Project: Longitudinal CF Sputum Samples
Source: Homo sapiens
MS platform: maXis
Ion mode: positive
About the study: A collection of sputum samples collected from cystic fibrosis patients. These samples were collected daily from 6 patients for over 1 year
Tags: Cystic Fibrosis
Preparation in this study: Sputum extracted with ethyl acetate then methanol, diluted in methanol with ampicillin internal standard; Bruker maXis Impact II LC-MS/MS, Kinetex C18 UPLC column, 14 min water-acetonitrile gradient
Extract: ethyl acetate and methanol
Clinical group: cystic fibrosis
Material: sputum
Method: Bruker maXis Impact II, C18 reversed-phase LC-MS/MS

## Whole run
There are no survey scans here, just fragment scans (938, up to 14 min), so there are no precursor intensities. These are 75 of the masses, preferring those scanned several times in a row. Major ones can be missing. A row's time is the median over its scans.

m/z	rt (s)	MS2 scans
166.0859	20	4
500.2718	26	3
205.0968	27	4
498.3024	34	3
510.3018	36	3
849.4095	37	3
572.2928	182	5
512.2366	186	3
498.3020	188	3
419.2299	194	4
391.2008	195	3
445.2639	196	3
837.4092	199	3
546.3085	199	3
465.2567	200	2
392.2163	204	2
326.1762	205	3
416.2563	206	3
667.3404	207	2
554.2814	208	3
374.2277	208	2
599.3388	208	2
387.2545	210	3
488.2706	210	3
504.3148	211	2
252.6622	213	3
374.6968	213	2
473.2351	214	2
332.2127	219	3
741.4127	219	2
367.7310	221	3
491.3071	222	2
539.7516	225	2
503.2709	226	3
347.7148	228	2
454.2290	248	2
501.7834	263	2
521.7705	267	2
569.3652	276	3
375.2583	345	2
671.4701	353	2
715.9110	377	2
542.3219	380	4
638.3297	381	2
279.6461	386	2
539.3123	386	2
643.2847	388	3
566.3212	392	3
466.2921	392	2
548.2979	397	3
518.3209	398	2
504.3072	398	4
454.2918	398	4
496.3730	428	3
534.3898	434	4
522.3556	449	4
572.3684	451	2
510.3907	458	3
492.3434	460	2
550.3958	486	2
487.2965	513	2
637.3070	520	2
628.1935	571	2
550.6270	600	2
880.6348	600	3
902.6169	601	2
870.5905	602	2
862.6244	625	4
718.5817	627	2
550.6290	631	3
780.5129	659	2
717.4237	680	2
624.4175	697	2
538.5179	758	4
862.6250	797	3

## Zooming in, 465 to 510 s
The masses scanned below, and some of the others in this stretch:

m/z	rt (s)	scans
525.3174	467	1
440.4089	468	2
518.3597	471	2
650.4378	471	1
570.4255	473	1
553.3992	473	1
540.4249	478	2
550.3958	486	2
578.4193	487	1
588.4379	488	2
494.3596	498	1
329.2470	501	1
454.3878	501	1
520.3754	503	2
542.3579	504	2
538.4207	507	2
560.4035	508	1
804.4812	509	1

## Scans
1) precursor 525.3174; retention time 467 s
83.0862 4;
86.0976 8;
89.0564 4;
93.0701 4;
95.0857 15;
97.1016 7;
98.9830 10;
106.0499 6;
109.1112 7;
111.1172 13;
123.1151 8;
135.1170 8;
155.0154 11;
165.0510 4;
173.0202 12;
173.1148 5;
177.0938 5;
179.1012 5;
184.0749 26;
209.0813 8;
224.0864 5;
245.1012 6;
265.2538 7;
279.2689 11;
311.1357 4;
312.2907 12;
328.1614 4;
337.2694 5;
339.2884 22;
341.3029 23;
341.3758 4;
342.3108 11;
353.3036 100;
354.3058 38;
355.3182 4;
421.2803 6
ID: Tentative composition C25H50O9P+.
Peaks:
  m/z 353.3036 C22H41O3+ loss of C3H9O6P
  m/z 341.3758 C23H49O+ loss of C2HO8P
  m/z 341.3029 C21H41O3+ loss of C4H9O6P
  m/z 339.2884 C21H39O3+ loss of C4H11O6P
  m/z 245.1012 C11H17O6+
  m/z 209.0813 C11H13O4+
  m/z 173.0202 C3H10O6P+
  m/z 135.1170 C10H15+
  m/z 111.1172 C8H15+
  m/z 98.9830 H4O4P+
  m/z 97.1016 C7H13+
  m/z 95.0857 C7H11+
  m/z 93.0701 C7H9+
  m/z 83.0862 C6H11+

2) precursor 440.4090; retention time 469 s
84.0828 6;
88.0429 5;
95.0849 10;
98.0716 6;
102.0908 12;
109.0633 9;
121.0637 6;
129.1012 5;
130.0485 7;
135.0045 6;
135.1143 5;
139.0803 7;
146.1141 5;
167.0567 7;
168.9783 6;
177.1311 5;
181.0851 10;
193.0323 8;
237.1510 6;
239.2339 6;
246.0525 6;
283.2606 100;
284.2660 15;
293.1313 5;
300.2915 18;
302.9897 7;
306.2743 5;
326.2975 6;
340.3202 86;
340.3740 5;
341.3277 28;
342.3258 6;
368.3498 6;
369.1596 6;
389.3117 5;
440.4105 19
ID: Tentative composition C27H54NO3+. A better scan would help confirm this.

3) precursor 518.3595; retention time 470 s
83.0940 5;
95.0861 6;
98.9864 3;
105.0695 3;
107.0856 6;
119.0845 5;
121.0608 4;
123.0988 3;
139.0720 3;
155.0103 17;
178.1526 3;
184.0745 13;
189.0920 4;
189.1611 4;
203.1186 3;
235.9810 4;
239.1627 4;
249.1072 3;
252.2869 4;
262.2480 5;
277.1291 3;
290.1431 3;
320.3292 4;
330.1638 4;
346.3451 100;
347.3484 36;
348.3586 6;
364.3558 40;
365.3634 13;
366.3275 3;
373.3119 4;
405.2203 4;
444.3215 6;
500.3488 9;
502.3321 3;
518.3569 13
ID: Likely formula C27H52NO6P ([M+H]+, ion C27H53NO6P+). Class: Glycerophospholipids.
Peaks:
  m/z 518.3569 C27H53NO6P+ precursor
  m/z 500.3488 C27H51NO5P+ loss of H2O
  m/z 444.3215 C24H47NO4P+ loss of C3H6O2
  m/z 364.3558 C24H46NO+ loss of C3H7O5P
  m/z 346.3451 C24H44N+ loss of C3H9O6P
  m/z 155.0103 C3H8O5P+
  m/z 119.0845 C9H11+
  m/z 107.0856 C8H11+
  m/z 95.0861 C7H11+

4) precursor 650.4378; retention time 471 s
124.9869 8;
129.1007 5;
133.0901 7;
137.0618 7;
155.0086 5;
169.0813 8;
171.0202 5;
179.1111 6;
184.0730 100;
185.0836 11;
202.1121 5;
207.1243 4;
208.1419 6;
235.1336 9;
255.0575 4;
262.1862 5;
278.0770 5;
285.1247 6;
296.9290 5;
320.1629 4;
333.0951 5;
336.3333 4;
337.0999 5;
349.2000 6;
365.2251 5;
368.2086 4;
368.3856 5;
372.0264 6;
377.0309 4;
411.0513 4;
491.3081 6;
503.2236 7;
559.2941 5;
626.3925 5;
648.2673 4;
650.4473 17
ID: Probably PC 25:1;O, C33H64NO9P, as [M+H]+.
Peaks:
  m/z 349.2000 C20H29O5+
  m/z 320.1629 C21H22NO2+
  m/z 285.1247 C14H22O4P+
  m/z 278.0770 C10H17NO6P+
  m/z 185.0836 C12H11NO+•
  m/z 184.0730 C5H15NO4P+
  m/z 171.0202 C7H8O3P+

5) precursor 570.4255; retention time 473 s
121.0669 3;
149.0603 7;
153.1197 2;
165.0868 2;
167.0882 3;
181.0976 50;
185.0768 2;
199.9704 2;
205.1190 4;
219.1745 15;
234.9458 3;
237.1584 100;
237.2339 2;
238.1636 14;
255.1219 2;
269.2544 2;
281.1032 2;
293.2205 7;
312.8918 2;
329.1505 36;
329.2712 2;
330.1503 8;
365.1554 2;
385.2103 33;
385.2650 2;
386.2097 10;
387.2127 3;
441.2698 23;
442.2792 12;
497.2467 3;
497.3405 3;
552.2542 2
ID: Tentative composition C34H56N3O4+. Another ion of the same compound would help confirm this.
Peaks:
  m/z 385.2103 C22H29N2O4+ loss of C12H27N
  m/z 293.2205 C17H29N2O2+
  m/z 237.1584 C13H21N2O2+
  m/z 219.1745 C15H23O+
  m/z 181.0976 C9H13N2O2+
  m/z 149.0603 C9H9O2+

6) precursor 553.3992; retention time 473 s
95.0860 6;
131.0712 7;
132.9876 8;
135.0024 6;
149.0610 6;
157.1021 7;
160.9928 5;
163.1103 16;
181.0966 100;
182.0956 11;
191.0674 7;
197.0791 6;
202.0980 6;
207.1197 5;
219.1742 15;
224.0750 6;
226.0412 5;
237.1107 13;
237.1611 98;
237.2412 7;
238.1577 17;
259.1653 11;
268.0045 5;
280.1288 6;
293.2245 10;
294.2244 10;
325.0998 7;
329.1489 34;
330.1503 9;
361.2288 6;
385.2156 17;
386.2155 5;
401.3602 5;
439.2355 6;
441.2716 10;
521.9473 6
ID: Likely Antioxidant 1024, CC(C)(C)c1cc(CCC(=O)NNC(=O)CCc2cc(C(C)(C)C)c(O)c(C(C)(C)C)c2)cc(C(C)(C)C)c1O (C34H52N2O4, [M+H]+).
Ranked candidates for C34H52N2O4 [M+H]+:
  Antioxidant 1024, CC(C)(C)c1cc(CCC(=O)NNC(=O)CCc2cc(C(C)(C)C)c(O)c(C(C)(C)C)c2)cc(C(C)(C)C)c1O: 0.86
  other: 0.14
Peaks:
  m/z 329.1489 C18H21N2O4+
  m/z 293.2245 C22H29+
  m/z 259.1653 C12H23N2O4+
  m/z 238.1577 C17H20N+
  m/z 237.1107 C13H17O4+
  m/z 219.1742 C15H23O+
  m/z 182.0956 C13H12N+
  m/z 181.0966 C9H13N2O2+
  m/z 95.0860 C7H11+

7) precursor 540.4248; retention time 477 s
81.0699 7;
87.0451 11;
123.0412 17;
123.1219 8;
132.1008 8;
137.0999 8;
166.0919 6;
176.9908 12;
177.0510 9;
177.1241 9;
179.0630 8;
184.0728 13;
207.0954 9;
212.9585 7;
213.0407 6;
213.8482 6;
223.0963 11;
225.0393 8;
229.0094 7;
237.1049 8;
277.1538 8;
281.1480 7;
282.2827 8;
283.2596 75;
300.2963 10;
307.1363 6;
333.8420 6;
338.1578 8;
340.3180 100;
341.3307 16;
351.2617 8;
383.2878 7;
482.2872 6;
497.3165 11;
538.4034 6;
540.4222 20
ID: Tentative composition C31H58NO6+.

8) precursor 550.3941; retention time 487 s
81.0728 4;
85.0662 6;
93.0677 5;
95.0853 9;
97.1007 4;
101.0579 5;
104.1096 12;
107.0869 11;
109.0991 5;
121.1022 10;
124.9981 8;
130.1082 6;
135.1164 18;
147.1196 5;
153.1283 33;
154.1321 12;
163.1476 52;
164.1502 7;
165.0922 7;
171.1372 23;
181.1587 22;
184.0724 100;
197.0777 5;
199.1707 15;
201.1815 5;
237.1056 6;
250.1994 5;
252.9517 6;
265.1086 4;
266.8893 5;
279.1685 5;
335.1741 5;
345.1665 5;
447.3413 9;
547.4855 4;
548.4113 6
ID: Low-mass fragments fit 163.1476 C12H19+, 135.1164 C10H15+, 95.0853 C7H11+.

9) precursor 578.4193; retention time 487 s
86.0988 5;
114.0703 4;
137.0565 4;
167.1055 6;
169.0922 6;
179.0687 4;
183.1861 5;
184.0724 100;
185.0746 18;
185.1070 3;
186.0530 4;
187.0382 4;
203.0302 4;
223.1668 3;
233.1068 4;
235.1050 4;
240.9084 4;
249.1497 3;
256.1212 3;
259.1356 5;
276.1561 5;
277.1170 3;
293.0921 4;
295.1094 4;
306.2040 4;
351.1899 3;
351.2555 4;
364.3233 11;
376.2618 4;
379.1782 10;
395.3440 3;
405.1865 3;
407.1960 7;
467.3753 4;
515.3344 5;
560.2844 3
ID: A weak lead: LPC 22:1, C30H60NO7P, [M+H]+. A better scan would help confirm this.
Peaks:
  m/z 187.0382 C11H7O3+
  m/z 184.0724 C5H15NO4P+
  m/z 167.1055 C10H15O2+

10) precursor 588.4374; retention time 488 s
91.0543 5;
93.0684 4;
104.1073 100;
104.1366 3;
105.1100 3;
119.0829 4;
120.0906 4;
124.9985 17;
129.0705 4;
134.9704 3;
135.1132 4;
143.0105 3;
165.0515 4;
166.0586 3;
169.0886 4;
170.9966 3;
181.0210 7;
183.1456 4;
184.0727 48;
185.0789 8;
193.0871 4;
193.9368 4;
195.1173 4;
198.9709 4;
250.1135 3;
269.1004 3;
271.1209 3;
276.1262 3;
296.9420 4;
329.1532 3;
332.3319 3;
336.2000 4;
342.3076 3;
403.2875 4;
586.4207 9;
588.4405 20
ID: Likely formula C32H64NO7P ([M+H-H2O]+, ion C32H63NO6P+).
Peaks:
  m/z 588.4405 C32H63NO6P+ precursor
  m/z 184.0727 C5H15NO4P+
  m/z 104.1073 C5H14NO+
  m/z 91.0543 C7H7+

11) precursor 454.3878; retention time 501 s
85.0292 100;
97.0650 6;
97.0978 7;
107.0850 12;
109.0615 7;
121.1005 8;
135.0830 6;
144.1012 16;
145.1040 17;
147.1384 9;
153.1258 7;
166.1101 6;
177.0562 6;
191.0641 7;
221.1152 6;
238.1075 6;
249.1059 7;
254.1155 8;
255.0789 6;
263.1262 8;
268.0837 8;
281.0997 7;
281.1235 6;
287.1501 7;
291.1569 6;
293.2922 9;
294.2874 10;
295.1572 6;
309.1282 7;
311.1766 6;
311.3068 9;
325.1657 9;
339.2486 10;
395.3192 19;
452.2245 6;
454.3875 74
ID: Tentative composition C27H52NO4+.
Peaks:
  m/z 454.3875 C27H52NO4+ precursor
  m/z 147.1384 C8H19O2+
  m/z 144.1012 C7H14NO2+
  m/z 121.1005 C9H13+
  m/z 107.0850 C8H11+
  m/z 97.0650 C6H9O+
  m/z 85.0292 C4H5O2+

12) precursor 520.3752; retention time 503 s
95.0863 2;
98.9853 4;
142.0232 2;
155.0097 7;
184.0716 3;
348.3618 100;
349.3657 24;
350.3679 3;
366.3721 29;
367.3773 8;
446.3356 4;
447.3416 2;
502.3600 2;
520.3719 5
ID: Probably LPE O-22:2, C27H54NO6P, as [M+H]+.
Peaks:
  m/z 520.3719 C27H55NO6P+ precursor
  m/z 366.3721 C24H48NO+ loss of C3H7O5P
  m/z 348.3618 C24H46N+ loss of C3H9O6P
  m/z 155.0097 C3H8O5P+

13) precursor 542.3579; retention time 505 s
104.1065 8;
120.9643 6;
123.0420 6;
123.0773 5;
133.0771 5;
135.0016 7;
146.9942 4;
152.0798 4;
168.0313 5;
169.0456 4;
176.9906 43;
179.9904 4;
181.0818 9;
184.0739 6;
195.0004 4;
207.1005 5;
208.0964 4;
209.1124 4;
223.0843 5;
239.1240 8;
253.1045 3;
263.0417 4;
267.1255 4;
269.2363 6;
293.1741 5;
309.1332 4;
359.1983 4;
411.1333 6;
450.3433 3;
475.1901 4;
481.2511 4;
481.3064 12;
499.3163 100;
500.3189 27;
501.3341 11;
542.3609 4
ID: Comes out with scan 12, and the two masses fit one molecule, C27H54NO6P, as [M+H]+ there and [M+Na]+ here. So this ion is probably C27H54NNaO6P+.
Peaks:
  m/z 542.3609 C27H54NNaO6P+ precursor
  m/z 501.3341 C27H50O6P+
  m/z 499.3163 C25H49NaO6P+ loss of C2H5N
  m/z 208.0964 C11H14NO3+
  m/z 207.1005 C12H15O3+
  m/z 123.0773 C6H12NaO+
  m/z 123.0420 C5H8NaO2+
  m/z 104.1065 C5H14NO+

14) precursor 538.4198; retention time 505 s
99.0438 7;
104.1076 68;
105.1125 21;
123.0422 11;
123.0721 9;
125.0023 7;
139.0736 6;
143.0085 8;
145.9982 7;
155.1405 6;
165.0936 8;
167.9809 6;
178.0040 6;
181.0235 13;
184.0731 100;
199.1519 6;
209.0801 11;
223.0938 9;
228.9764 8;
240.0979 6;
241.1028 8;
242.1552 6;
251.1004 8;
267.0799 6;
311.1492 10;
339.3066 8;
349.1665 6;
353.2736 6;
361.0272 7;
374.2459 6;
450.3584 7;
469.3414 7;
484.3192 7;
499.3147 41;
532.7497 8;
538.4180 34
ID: A weak lead: LPC O-20:0, C28H60NO6P, [M+H]+. A better scan would help confirm this.
Peaks:
  m/z 538.4180 C28H61NO6P+ precursor
  m/z 184.0731 C5H15NO4P+
  m/z 104.1076 C5H14NO+
  m/z 99.0438 C5H7O2+

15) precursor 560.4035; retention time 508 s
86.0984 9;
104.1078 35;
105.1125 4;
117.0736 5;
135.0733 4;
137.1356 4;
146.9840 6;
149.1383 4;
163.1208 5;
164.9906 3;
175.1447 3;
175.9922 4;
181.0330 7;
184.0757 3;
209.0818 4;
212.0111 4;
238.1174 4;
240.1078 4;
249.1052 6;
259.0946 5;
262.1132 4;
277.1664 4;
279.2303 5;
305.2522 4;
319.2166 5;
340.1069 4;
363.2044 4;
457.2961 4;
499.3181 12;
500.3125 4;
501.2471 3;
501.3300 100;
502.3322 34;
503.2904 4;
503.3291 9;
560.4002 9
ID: Elutes with scan 14, and the two masses fit one molecule, C28H60NO6P, as [M+H]+ there and [M+Na]+ here. The ion is then C28H60NNaO6P+.
Peaks:
  m/z 560.4002 C28H60NNaO6P+ precursor
  m/z 501.3300 C25H51NaO6P+ loss of C3H9N
  m/z 279.2303 C18H31O2+
  m/z 146.9840 C4H4O4P+

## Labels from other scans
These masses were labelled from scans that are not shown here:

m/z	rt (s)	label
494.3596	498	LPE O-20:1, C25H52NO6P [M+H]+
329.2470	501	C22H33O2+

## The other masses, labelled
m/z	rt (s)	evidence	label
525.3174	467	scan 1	tentatively C25H50O9P+
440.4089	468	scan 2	tentatively C27H54NO3+
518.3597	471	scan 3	probably C27H52NO6P [M+H]+
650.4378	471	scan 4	likely PC 25:1;O, C33H64NO9P [M+H]+
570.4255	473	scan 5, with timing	probably [M+NH4]+ of the molecule that gives 553.3992 (likely Antioxidant 1024), usually a lab contaminant
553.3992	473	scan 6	likely Antioxidant 1024, C34H52N2O4 [M+H]+, usually a lab contaminant
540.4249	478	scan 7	tentatively C31H58NO6+
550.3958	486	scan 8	unassigned
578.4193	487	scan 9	tentatively LPC 22:1, C30H60NO7P [M+H]+
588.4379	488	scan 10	probably C32H64NO7P [M+H-H2O]+
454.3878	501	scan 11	tentatively C27H52NO4+
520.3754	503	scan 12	likely LPE O-22:2, C27H54NO6P [M+H]+
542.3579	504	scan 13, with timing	probably [M+Na]+ of the molecule that gives 520.3754 (likely LPE O-22:2)
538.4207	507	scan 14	tentatively LPC O-20:0, C28H60NO6P [M+H]+
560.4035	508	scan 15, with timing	probably [M+Na]+ of the molecule that gives 538.4207 (tentatively LPC O-20:0)
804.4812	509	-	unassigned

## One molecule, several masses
- At 473 s, 2 masses probably come from one molecule, likely Antioxidant 1024 (C34H52N2O4), usually a lab contaminant: 553.3992 [M+H]+ and 570.4255 [M+NH4]+.
- At 503 s, 2 masses probably come from one molecule, likely LPE O-22:2 (C27H54NO6P): 520.3754 [M+H]+ and 542.3579 [M+Na]+.
- At 507 s, 2 masses probably come from one molecule, tentatively LPC O-20:0 (C28H60NO6P): 538.4207 [M+H]+ and 560.4035 [M+Na]+.